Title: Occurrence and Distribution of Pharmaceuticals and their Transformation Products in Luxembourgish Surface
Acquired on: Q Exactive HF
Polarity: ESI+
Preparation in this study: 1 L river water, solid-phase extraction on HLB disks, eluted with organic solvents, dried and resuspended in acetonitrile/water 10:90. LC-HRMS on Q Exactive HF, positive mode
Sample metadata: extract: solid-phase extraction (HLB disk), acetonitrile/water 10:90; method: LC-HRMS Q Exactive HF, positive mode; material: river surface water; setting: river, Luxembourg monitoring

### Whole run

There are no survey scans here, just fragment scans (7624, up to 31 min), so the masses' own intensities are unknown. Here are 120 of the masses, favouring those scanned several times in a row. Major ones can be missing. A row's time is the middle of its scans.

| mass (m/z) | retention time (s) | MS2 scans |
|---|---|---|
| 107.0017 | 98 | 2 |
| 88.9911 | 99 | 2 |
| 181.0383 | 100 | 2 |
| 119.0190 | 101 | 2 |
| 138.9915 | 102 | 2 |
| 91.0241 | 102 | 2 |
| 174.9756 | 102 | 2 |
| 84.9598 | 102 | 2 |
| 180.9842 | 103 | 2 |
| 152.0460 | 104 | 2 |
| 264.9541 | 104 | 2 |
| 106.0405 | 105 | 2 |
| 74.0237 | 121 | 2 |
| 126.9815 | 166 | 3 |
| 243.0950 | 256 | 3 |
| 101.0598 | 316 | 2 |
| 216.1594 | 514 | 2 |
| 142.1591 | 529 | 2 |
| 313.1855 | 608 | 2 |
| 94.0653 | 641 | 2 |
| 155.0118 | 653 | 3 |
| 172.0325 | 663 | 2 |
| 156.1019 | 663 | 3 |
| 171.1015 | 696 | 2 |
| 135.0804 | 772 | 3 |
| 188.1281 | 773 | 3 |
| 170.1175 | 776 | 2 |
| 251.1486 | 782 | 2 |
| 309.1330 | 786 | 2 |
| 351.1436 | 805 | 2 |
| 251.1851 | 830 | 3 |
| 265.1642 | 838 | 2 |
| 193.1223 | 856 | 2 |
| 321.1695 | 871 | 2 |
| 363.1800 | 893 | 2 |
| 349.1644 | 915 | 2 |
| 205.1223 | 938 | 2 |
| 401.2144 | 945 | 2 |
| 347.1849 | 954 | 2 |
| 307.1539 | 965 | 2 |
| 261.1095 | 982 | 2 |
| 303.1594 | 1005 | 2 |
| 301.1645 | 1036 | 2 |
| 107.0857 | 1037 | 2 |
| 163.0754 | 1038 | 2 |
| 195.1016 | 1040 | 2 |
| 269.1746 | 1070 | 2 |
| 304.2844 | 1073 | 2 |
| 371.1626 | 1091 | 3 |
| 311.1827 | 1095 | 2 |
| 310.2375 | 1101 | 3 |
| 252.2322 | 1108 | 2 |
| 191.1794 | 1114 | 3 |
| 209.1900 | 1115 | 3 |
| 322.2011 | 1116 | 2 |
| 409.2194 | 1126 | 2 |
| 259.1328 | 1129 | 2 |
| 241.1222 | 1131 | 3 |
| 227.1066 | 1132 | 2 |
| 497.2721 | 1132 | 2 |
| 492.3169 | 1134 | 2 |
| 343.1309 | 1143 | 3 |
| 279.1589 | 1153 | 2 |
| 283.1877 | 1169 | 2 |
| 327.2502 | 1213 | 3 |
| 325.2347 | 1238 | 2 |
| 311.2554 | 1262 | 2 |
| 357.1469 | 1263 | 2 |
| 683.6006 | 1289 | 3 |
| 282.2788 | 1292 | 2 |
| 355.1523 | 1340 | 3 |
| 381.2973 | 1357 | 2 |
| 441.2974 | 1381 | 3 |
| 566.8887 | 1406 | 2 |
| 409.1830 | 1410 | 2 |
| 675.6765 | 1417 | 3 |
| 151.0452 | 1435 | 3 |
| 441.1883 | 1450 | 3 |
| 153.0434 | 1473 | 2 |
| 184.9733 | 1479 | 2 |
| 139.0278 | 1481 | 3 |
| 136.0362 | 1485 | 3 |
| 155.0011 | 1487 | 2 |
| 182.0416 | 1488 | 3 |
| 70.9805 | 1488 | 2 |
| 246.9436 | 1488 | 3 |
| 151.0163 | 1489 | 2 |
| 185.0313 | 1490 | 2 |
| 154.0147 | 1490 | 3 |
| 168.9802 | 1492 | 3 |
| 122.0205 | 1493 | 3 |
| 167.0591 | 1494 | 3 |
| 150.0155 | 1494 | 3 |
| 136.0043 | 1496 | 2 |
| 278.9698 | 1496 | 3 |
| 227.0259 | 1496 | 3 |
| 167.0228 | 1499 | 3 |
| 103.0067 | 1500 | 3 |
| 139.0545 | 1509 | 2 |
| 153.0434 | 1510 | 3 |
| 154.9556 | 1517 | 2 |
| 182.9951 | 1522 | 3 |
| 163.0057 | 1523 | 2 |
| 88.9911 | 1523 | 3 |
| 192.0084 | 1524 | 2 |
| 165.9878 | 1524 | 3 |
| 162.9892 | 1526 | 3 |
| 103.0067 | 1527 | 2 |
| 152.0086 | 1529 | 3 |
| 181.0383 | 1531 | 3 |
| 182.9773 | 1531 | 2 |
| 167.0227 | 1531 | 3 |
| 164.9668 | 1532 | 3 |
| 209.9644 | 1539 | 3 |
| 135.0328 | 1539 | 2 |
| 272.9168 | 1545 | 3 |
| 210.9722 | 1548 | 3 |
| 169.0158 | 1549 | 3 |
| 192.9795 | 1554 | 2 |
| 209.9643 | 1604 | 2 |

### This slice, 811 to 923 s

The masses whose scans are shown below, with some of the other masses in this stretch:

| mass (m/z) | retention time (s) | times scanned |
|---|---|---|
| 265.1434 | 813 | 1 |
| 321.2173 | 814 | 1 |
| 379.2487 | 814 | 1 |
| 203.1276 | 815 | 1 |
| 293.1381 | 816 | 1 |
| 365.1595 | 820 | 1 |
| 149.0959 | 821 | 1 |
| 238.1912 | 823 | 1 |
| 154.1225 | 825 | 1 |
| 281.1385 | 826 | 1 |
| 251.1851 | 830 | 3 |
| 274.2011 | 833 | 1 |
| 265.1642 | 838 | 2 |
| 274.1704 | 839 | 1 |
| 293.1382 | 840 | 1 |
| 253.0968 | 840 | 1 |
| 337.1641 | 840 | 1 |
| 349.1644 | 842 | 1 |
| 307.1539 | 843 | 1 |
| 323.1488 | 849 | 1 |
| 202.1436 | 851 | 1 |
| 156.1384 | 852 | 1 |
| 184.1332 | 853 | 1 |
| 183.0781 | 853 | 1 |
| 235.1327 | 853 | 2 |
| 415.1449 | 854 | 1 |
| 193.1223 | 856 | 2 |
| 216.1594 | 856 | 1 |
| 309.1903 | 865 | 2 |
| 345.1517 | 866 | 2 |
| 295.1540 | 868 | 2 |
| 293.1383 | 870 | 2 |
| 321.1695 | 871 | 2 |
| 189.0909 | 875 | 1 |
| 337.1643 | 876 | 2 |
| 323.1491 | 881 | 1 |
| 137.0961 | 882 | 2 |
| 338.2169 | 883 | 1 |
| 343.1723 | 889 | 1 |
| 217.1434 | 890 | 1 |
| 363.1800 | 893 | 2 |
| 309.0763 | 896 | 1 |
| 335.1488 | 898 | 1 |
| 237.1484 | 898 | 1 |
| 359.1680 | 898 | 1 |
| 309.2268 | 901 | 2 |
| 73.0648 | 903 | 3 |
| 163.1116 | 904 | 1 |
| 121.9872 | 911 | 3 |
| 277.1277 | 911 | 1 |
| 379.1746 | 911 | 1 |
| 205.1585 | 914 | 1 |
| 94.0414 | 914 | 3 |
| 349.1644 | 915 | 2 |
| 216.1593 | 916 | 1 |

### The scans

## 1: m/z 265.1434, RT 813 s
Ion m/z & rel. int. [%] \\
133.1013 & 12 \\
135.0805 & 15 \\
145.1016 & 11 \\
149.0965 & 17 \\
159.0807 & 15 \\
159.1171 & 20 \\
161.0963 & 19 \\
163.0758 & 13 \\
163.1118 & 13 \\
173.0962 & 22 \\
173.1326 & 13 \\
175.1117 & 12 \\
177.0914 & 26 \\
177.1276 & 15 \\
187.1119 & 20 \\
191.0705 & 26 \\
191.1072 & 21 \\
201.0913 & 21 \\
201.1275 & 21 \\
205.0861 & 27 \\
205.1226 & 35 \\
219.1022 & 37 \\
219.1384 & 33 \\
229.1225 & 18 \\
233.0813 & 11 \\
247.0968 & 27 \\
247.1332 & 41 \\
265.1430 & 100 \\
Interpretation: Likely formula C15H20O4 ([M+H]+, ion C15H21O4+). Estimated probability 0.84.
Peak formulas, by exact mass:
133.1013 C10H13+
135.0805 C9H11O+
145.1016 C11H13+
149.0965 C10H13O+
159.0807 C11H11O+
159.1171 C12H15+
161.0963 C11H13O+
163.0758 C10H11O2+
163.1118 C11H15O+
173.0962 C12H13O+ (C3H8O3 lost)
173.1326 C13H17+ (C2H4O4 lost)
175.1117 C12H15O+ (C3H6O3 lost)
177.0914 C11H13O2+ (C4H8O2 lost)
177.1276 C12H17O+ (C3H4O3 lost)
187.1119 C13H15O+ (C2H6O3 lost)
191.0705 C11H11O3+ (C4H10O lost)
191.1072 C12H15O2+ (C3H6O2 lost)
201.0913 C13H13O2+
201.1275 C14H17O+ (CH2O2 + H2O lost)
205.0861 C12H13O3+ (C3H8O lost)
205.1226 C13H17O2+ (C2H4O2 lost)
219.1022 C13H15O3+ (C2H6O lost)
219.1384 C14H19O2+ (CH2O2 lost)
229.1225 C15H17O2+ (2 H2O lost)
247.1332 C15H19O3+ (H2O lost)
265.1430 C15H21O4+ (precursor)

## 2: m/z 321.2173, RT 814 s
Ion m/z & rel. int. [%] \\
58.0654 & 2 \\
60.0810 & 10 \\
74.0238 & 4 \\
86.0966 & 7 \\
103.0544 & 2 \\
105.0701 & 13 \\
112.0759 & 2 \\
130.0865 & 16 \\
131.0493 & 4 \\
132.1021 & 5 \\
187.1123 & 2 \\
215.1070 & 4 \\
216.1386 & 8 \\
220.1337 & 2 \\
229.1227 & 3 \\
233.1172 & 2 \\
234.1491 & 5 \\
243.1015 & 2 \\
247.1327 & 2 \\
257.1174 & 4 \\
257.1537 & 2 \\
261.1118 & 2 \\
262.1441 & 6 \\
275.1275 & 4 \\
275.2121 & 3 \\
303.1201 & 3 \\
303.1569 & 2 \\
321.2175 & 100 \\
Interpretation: Tentative composition C18H29N2O3+. Estimated probability 0.71.
Candidates for C18H29N2O3 [M]+, with the chance of each:
CC(C)CC(NC(=O)C(Cc1ccccc1)[N+](C)(C)C)C(=O)O (in silico): 0.11
something else: 0.89
Peak formulas, by exact mass:
58.0654 C3H8N+
60.0810 C3H10N+
74.0238 C2H4NO2+
86.0966 C5H12N+
103.0544 C8H7+
105.0701 C8H9+
112.0759 C6H10NO+
130.0865 C6H12NO2+
131.0493 C9H7O+
132.1021 C6H14NO2+
187.1123 C13H15O+
216.1386 C14H18NO+
220.1337 C13H18NO2+
229.1227 C15H17O2+
233.1172 C14H17O3+ (C4H12N2 lost)
234.1491 C14H20NO2+ (C4H9NO lost)
247.1327 C15H19O3+ (C3H10N2 lost)
257.1537 C17H21O2+
262.1441 C15H20NO3+ (C3H9N lost)
275.2121 C17H27N2O+ (CH2O2 lost)
321.2175 C18H29N2O3+ (precursor)

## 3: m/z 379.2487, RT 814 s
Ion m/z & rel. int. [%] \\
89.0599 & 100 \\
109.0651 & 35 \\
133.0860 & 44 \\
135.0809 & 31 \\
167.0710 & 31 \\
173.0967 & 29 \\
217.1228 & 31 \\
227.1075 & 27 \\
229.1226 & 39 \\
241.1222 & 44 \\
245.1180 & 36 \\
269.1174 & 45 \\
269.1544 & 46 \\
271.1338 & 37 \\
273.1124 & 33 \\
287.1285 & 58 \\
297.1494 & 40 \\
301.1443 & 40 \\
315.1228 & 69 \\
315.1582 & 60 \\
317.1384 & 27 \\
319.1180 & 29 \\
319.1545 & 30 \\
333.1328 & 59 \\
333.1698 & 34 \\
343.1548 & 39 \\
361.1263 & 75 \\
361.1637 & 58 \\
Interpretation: Tentative composition C22H35O5+. This scan alone may not settle the call. Much of the strong signal is not assigned to this ion.

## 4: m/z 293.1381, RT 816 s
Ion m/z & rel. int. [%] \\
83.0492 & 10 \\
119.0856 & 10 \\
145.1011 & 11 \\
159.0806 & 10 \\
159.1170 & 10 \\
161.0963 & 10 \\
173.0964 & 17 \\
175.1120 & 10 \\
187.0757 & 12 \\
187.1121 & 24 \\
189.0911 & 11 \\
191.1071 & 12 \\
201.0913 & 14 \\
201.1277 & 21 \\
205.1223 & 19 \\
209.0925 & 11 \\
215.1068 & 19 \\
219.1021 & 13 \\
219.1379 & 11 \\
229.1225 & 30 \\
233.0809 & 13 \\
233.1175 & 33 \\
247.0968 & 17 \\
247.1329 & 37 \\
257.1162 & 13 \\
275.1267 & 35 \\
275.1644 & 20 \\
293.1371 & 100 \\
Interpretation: Mass differences fit CH2O2 to 247.1329, C2H6O to 247.0968, C2H4O2 to 233.1175, CH2O2 + H2O to 229.1225. Fragments with one fitting formula: 159.1170 C12H15+, 145.1011 C11H13+, 119.0856 C9H11+, 83.0492 C5H7O+.

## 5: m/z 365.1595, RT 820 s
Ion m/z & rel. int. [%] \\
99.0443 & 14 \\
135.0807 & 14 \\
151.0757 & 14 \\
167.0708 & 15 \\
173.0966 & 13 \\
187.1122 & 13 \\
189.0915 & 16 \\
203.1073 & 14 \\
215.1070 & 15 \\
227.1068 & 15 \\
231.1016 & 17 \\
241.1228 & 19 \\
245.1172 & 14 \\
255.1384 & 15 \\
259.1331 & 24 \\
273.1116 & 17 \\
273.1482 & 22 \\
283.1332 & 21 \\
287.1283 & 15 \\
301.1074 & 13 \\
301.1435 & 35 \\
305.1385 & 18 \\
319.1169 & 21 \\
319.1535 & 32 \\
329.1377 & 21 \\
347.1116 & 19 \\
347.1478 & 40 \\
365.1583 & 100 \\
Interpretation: Likely formula C19H24O7 ([M+H]+, ion C19H25O7+). Estimated probability 0.90.
Peak formulas, by exact mass:
99.0443 C5H7O2+
135.0807 C9H11O+
151.0757 C9H11O2+
167.0708 C9H11O3+
173.0966 C12H13O+
187.1122 C13H15O+
189.0915 C12H13O2+
203.1073 C13H15O2+
215.1070 C14H15O2+
227.1068 C15H15O2+
231.1016 C14H15O3+
241.1228 C16H17O2+
245.1172 C15H17O3+
255.1384 C17H19O2+
259.1331 C16H19O3+
273.1116 C16H17O4+ (C3H8O3 lost)
273.1482 C17H21O3+ (C2H4O4 lost)
283.1332 C18H19O3+
287.1283 C17H19O4+ (C2H6O3 lost)
301.1074 C17H17O5+
301.1435 C18H21O4+ (CH2O2 + H2O lost)
305.1385 C17H21O5+ (C2H4O2 lost)
319.1169 C17H19O6+ (C2H6O lost)
319.1535 C18H23O5+ (CH2O2 lost)
329.1377 C19H21O5+ (2 H2O lost)
365.1583 C19H25O7+ (precursor)

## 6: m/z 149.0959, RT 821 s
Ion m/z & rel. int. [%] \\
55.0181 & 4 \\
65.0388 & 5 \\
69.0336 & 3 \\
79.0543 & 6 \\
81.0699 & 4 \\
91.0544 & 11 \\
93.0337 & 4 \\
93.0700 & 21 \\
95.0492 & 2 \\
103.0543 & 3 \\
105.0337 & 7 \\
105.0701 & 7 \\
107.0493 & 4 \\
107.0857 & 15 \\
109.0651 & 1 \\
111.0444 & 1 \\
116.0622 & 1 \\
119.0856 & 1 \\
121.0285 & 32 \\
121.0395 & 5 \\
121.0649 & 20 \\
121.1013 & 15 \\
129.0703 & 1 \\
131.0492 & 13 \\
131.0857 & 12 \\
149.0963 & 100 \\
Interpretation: The ion is C10H13O+. Estimated probability 1.00.
Peak formulas, by exact mass:
55.0181 C3H3O+ (C7H10 lost)
65.0388 C5H5+ (C5H8O lost)
69.0336 C4H5O+ (C6H8 lost)
79.0543 C6H7+ (C4H6O lost)
81.0699 C6H9+ (C4H4O lost)
91.0544 C7H7+ (C3H6O lost)
93.0337 C6H5O+ (C4H8 lost)
93.0700 C7H9+ (C3H4O lost)
95.0492 C6H7O+ (C4H6 lost)
103.0543 C8H7+ (C2H6O lost)
105.0337 C7H5O+ (C3H8 lost)
105.0701 C8H9+ (C2H4O lost)
107.0493 C7H7O+ (C3H6 lost)
107.0857 C8H11+ (C2H2O lost)
119.0856 C9H11+ (CH2O lost)
121.0649 C8H9O+ (C2H4 lost)
121.1013 C9H13+ (CO lost)
131.0857 C10H11+ (H2O lost)
149.0963 C10H13O+ (precursor)

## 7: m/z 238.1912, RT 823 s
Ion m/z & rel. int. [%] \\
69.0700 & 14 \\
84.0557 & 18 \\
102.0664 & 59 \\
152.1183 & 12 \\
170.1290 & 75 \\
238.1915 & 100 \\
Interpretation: Likely formula C13H23N3O ([M+H]+, ion C13H24N3O+). Estimated probability 0.95.
Peak formulas, by exact mass:
69.0700 C5H9+
84.0557 C3H6N3+
102.0664 C3H8N3O+
152.1183 C8H14N3+ (C5H10O lost)
170.1290 C8H16N3O+ (C5H8 lost)
238.1915 C13H24N3O+ (precursor)

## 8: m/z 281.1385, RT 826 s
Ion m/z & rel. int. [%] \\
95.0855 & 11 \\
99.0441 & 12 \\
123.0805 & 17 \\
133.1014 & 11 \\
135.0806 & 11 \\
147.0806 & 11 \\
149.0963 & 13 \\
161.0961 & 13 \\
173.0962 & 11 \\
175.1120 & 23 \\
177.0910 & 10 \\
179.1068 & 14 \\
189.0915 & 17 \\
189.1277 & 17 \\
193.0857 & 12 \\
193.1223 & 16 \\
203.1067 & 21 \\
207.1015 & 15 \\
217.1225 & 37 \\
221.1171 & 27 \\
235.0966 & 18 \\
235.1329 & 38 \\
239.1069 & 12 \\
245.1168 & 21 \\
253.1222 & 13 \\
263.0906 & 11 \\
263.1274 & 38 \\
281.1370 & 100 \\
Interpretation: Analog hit: artemisinin | CC1CCC2C(C)C(=O)OC3OC4(C)CCC1C32OO4 | [M+H-H2O]+ | delta +15.9949 | +O. That gives C15H21O5+. The scaffold is a hypothesis.
Peak formulas, by exact mass:
95.0855 C7H11+
99.0441 C5H7O2+
123.0805 C8H11O+
133.1014 C10H13+
135.0806 C9H11O+
147.0806 C10H11O+
149.0963 C10H13O+
161.0961 C11H13O+
173.0962 C12H13O+
175.1120 C12H15O+
177.0910 C11H13O2+
179.1068 C11H15O2+
189.0915 C12H13O2+ (C3H8O3 lost)
189.1277 C13H17O+ (C2H4O4 lost)
193.0857 C11H13O3+ (C4H8O2 lost)
193.1223 C12H17O2+ (C3H4O3 lost)
203.1067 C13H15O2+ (C2H6O3 lost)
207.1015 C12H15O3+ (C3H6O2 lost)
217.1225 C14H17O2+ (CH2O2 + H2O lost)
221.1171 C13H17O3+ (C2H4O2 lost)
235.1329 C14H19O3+ (CH2O2 lost)
245.1168 C15H17O3+ (2 H2O lost)
263.1274 C15H19O4+ (H2O lost)
281.1370 C15H21O5+ (precursor)

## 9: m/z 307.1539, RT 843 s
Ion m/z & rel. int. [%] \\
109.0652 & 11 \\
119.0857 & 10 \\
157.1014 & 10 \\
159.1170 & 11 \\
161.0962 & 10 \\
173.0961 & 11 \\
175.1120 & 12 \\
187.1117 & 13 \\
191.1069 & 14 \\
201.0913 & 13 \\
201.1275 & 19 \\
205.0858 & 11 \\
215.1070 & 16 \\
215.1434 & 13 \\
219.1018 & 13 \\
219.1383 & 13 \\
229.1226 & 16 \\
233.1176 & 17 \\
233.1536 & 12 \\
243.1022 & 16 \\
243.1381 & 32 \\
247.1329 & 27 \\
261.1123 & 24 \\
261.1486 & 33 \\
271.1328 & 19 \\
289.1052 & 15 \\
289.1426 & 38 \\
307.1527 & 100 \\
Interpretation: Likely formula C17H22O5 ([M+H]+, ion C17H23O5+). Estimated probability 0.71.
Candidates for C17H22O5 [M+H]+, with the chance of each:
Tenulin, CC1CC2OC(=O)C3(C)C2C(OC3(C)O)C2(C)C(=O)C=CC12: 0.19
something else: 0.81
Peak formulas, by exact mass:
109.0652 C7H9O+
119.0857 C9H11+
157.1014 C12H13+
159.1170 C12H15+
161.0962 C11H13O+
173.0961 C12H13O+
175.1120 C12H15O+
187.1117 C13H15O+
191.1069 C12H15O2+
201.0913 C13H13O2+
201.1275 C14H17O+
205.0858 C12H13O3+
215.1070 C14H15O2+ (C3H8O3 lost)
215.1434 C15H19O+ (C2H4O4 lost)
219.1018 C13H15O3+ (C4H8O2 lost)
219.1383 C14H19O2+ (C3H4O3 lost)
229.1226 C15H17O2+ (C2H6O3 lost)
233.1176 C14H17O3+ (C3H6O2 lost)
233.1536 C15H21O2+ (C2H2O3 lost)
243.1022 C15H15O3+
243.1381 C16H19O2+ (CH2O2 + H2O lost)
247.1329 C15H19O3+ (C2H4O2 lost)
261.1123 C15H17O4+ (C2H6O lost)
261.1486 C16H21O3+ (CH2O2 lost)
271.1328 C17H19O3+ (2 H2O lost)
307.1527 C17H23O5+ (precursor)

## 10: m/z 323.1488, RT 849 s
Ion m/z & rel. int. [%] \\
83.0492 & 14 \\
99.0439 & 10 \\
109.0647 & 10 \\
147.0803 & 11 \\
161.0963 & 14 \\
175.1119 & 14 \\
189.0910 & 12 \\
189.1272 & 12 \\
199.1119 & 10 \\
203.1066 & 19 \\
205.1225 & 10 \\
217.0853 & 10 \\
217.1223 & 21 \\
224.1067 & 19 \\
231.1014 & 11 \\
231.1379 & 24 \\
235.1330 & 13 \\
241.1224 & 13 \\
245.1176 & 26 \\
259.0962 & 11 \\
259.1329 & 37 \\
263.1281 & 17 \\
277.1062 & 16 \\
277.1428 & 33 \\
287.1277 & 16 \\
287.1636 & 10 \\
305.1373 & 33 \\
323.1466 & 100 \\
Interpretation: Mass differences fit CH2O2 to 277.1428, C2H6O to 277.1062, C2H4O2 to 263.1281, CH2O2 + H2O to 259.1329. Fragments with one fitting formula: 109.0647 C7H9O+, 99.0439 C5H7O2+, 83.0492 C5H7O+.

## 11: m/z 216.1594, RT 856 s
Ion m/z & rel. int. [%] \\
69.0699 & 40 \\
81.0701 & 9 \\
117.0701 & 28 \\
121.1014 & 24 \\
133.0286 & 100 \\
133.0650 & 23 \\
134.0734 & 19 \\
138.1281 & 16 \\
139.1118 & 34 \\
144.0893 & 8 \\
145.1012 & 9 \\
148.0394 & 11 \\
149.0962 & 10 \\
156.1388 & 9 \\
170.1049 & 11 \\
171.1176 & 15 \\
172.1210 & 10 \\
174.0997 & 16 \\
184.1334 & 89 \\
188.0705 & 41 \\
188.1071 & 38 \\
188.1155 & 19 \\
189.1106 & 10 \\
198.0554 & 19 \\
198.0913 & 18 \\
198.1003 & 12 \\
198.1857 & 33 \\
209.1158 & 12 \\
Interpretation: Likely formula C11H21NO3 ([M+H]+, ion C11H22NO3+).

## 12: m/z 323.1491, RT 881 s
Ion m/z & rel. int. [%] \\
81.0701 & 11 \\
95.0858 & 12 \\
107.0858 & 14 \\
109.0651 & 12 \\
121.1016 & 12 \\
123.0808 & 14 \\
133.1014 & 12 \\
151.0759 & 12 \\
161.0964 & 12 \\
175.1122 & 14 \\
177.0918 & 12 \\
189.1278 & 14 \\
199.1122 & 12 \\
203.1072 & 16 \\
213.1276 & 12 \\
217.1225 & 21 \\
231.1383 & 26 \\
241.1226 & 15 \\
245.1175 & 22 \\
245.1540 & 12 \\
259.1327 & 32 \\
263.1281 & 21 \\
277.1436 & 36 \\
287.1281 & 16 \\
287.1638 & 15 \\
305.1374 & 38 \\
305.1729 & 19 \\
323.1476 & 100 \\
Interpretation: Tentative composition C17H23O6+. The call may need more than this one scan. Estimated probability 0.62.
Peak formulas, by exact mass:
81.0701 C6H9+
95.0858 C7H11+
107.0858 C8H11+
109.0651 C7H9O+
121.1016 C9H13+
123.0808 C8H11O+
133.1014 C10H13+
151.0759 C9H11O2+
161.0964 C11H13O+
175.1122 C12H15O+
177.0918 C11H13O2+
189.1278 C13H17O+
199.1122 C14H15O+
203.1072 C13H15O2+
213.1276 C15H17O+
217.1225 C14H17O2+
231.1383 C15H19O2+ (C2H4O4 lost)
241.1226 C16H17O2+
245.1175 C15H17O3+ (C2H6O3 lost)
245.1540 C16H21O2+ (CH2O4 lost)
259.1327 C16H19O3+ (CH2O2 + H2O lost)
263.1281 C15H19O4+ (C2H4O2 lost)
277.1436 C16H21O4+ (CH2O2 lost)
287.1281 C17H19O4+ (2 H2O lost)
323.1476 C17H23O6+ (precursor)

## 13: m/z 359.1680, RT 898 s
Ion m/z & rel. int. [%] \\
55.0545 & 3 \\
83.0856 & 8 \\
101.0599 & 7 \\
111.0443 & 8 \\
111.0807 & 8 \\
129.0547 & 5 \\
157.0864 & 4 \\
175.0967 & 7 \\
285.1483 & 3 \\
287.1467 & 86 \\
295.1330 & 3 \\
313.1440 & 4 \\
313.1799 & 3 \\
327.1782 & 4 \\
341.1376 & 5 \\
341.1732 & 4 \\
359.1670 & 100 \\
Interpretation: Candidate ion formulas, none certain: C21H27O3S+ 0.52; C15H28NaO8+ 0.19. Under C21H27O3S+: assigned ions: 287.1467 C18H23OS+, 157.0864 C8H13O3+, 129.0547 C6H9O3+, 111.0807 C7H11O+, 111.0443 C6H7O2+, 101.0599 C5H9O2+, 83.0856 C6H11+.

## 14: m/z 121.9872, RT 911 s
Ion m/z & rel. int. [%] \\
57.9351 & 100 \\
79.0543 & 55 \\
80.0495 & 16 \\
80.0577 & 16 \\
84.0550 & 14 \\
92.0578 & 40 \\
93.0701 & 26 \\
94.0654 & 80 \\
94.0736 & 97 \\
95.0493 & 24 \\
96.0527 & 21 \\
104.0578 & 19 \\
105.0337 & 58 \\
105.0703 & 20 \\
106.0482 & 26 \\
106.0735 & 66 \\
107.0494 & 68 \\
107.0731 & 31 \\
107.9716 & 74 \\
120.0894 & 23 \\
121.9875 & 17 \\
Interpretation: Not annotated.

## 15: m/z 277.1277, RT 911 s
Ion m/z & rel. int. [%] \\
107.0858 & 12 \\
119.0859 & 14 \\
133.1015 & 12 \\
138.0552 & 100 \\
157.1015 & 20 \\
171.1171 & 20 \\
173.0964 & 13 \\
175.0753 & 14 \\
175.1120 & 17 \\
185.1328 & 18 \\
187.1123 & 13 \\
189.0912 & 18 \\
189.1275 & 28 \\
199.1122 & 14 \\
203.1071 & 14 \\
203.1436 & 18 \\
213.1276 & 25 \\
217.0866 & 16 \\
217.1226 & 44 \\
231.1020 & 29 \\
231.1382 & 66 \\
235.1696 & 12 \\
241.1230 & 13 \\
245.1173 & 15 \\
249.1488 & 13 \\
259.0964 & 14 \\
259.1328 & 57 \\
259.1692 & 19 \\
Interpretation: The ion is C12H21O7+. This scan alone may not settle the call. Much of the strong signal is not assigned to this ion.

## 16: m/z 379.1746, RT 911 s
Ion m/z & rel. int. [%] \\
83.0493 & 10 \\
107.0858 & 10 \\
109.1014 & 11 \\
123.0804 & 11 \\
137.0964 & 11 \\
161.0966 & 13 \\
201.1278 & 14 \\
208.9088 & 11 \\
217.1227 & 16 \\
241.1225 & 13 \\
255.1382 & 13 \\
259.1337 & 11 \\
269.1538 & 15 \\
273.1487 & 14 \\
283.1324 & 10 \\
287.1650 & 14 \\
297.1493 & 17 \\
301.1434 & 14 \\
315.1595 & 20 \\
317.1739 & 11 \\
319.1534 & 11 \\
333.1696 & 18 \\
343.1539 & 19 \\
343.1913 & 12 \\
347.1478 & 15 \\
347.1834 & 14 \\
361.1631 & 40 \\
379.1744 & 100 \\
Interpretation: Likely formula C20H26O7 ([M+H]+, ion C20H27O7+). Estimated probability 0.84.
Peak formulas, by exact mass:
83.0493 C5H7O+
107.0858 C8H11+
109.1014 C8H13+
123.0804 C8H11O+
137.0964 C9H13O+
161.0966 C11H13O+
201.1278 C14H17O+
217.1227 C14H17O2+
241.1225 C16H17O2+
255.1382 C17H19O2+
259.1337 C16H19O3+
269.1538 C18H21O2+
273.1487 C17H21O3+
283.1324 C18H19O3+
287.1650 C18H23O3+ (C2H4O4 lost)
297.1493 C19H21O3+
301.1434 C18H21O4+ (C2H6O3 lost)
315.1595 C19H23O4+ (CH2O2 + H2O lost)
319.1534 C18H23O5+ (C2H4O2 lost)
333.1696 C19H25O5+ (CH2O2 lost)
343.1539 C20H23O5+ (2 H2O lost)
379.1744 C20H27O7+ (precursor)

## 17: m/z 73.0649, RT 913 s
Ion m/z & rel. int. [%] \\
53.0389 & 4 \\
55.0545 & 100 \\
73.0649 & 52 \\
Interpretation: Likely formula C4H8O ([M+H]+, ion C4H9O+). Estimated probability 0.95.
Candidates for C4H8O [M+H]+, with the chance of each:
Butanone, CCC(C)=O: 0.47
2-methylpropanal, CC(C)C=O: 0.11
something else: 0.42
Peak formulas, by exact mass:
55.0545 C4H7+ (H2O lost)
73.0649 C4H9O+ (precursor)

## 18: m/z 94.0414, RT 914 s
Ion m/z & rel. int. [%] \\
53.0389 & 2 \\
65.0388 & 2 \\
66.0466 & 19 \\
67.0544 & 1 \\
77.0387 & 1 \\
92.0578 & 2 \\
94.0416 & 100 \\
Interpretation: Mass differences fit CO to 66.0466. Fragments with one fitting formula: 65.0388 C5H5+, 53.0389 C4H5+.

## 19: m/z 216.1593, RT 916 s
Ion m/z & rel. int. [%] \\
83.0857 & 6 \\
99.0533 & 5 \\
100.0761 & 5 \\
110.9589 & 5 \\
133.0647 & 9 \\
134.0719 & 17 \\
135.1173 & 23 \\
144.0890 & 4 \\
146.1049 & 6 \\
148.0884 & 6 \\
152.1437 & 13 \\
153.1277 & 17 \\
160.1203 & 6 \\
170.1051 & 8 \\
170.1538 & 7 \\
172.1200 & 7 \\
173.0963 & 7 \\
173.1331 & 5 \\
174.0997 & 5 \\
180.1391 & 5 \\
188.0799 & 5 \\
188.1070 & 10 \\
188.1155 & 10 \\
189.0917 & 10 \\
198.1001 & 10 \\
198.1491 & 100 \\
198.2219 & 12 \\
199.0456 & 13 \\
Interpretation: Likely formula C11H21NO3 ([M+H]+, ion C11H22NO3+). Estimated probability 0.82.
Peak formulas, by exact mass:
83.0857 C6H11+
100.0761 C5H10NO+
134.0719 C9H10O+•
135.1173 C10H15+
152.1437 C10H18N+ (CH2O2 + H2O lost)
153.1277 C10H17O+ (CH5NO2 lost)
170.1538 C10H20NO+ (CH2O2 lost)
180.1391 C11H18NO+ (2 H2O lost)
198.1491 C11H20NO2+ (H2O lost)

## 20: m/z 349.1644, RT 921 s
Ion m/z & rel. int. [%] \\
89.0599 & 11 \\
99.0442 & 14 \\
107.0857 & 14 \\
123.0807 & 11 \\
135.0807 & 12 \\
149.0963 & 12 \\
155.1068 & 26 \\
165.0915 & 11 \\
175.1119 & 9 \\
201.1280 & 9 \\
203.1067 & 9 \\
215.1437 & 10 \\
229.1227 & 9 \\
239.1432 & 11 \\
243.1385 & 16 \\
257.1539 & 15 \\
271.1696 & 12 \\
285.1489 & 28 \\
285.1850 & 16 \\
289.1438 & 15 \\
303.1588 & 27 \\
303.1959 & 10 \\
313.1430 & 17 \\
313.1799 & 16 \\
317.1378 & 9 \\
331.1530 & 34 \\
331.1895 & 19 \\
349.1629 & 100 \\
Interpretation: Mass differences fit 2 H2O to 313.1430, CH2O2 to 303.1588, C2H4O2 to 289.1438, CH2O2 + H2O to 285.1489. Fragments with one fitting formula: 165.0915 C10H13O2+, 155.1068 C9H15O2+, 149.0963 C10H13O+, 135.0807 C9H11O+, 123.0807 C8H11O+, 107.0857 C8H11+, 99.0442 C5H7O2+, 89.0599 C4H9O2+. Possible markers: 89.0599 (polyethylene glycol unit).

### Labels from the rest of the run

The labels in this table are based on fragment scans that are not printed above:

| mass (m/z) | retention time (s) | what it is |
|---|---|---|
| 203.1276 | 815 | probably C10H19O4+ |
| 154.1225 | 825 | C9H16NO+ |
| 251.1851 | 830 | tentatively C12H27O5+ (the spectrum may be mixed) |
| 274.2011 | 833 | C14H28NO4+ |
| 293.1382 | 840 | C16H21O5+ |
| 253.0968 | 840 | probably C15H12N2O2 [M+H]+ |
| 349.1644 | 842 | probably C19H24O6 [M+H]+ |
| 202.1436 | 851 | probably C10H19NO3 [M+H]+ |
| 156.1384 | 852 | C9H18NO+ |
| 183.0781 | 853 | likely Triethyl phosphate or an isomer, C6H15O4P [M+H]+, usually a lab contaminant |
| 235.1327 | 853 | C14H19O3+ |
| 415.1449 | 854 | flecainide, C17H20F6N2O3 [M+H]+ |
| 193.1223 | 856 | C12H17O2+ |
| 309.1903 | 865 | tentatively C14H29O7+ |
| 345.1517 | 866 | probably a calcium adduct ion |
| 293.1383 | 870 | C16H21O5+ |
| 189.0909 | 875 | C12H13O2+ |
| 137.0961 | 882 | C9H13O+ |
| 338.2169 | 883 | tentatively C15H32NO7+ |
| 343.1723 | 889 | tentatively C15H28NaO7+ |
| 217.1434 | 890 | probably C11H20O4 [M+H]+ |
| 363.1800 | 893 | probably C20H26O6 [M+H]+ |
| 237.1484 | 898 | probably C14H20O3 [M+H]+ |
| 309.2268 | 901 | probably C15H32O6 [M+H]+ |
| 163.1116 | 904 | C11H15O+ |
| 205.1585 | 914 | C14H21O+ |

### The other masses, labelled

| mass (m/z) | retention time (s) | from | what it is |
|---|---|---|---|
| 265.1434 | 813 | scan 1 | probably C15H20O4 [M+H]+ |
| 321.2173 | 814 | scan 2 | tentatively C18H29N2O3+ |
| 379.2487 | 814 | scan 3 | tentatively C22H35O5+ (the spectrum may be mixed) |
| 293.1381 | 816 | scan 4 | unknown |
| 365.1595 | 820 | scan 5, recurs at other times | probably C19H24O7 [M+H]+ (perhaps background, or a peak's tail) |
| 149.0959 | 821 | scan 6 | C10H13O+ |
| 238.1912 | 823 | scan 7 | probably C13H23N3O [M+H]+ |
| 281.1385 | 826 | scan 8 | C15H21O5+ |
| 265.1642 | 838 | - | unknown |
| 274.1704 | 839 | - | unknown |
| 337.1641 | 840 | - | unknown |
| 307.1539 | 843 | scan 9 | probably C17H22O5 [M+H]+ |
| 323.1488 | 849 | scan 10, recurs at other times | unknown (perhaps background, or a peak's tail) |
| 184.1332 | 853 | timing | probably [M+H-H2O]+ of the molecule that gives 202.1436 (C10H19NO3) |
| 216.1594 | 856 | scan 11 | probably C11H21NO3 [M+H]+ |
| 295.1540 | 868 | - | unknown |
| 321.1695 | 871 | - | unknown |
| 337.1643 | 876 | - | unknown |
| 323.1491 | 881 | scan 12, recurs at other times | tentatively C17H23O6+ (perhaps background, or a peak's tail) |
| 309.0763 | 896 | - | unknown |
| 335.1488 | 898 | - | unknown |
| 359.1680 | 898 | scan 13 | unknown |
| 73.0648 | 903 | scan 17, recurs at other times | probably C4H8O [M+H]+ (perhaps background, or a peak's tail) |
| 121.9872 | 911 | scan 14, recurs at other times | unknown (perhaps background, or a peak's tail) |
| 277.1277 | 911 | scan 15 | probably C12H21O7+ (the spectrum may be mixed) |
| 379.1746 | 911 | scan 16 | probably C20H26O7 [M+H]+ |
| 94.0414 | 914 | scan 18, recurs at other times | unknown (perhaps background, or a peak's tail) |
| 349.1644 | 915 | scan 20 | unknown |
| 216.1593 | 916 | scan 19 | probably C11H21NO3 [M+H]+ |

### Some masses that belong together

- At 851 s, 2 masses probably come from one molecule, C10H19NO3: 202.1436 [M+H]+ and 184.1332 [M+H-H2O]+.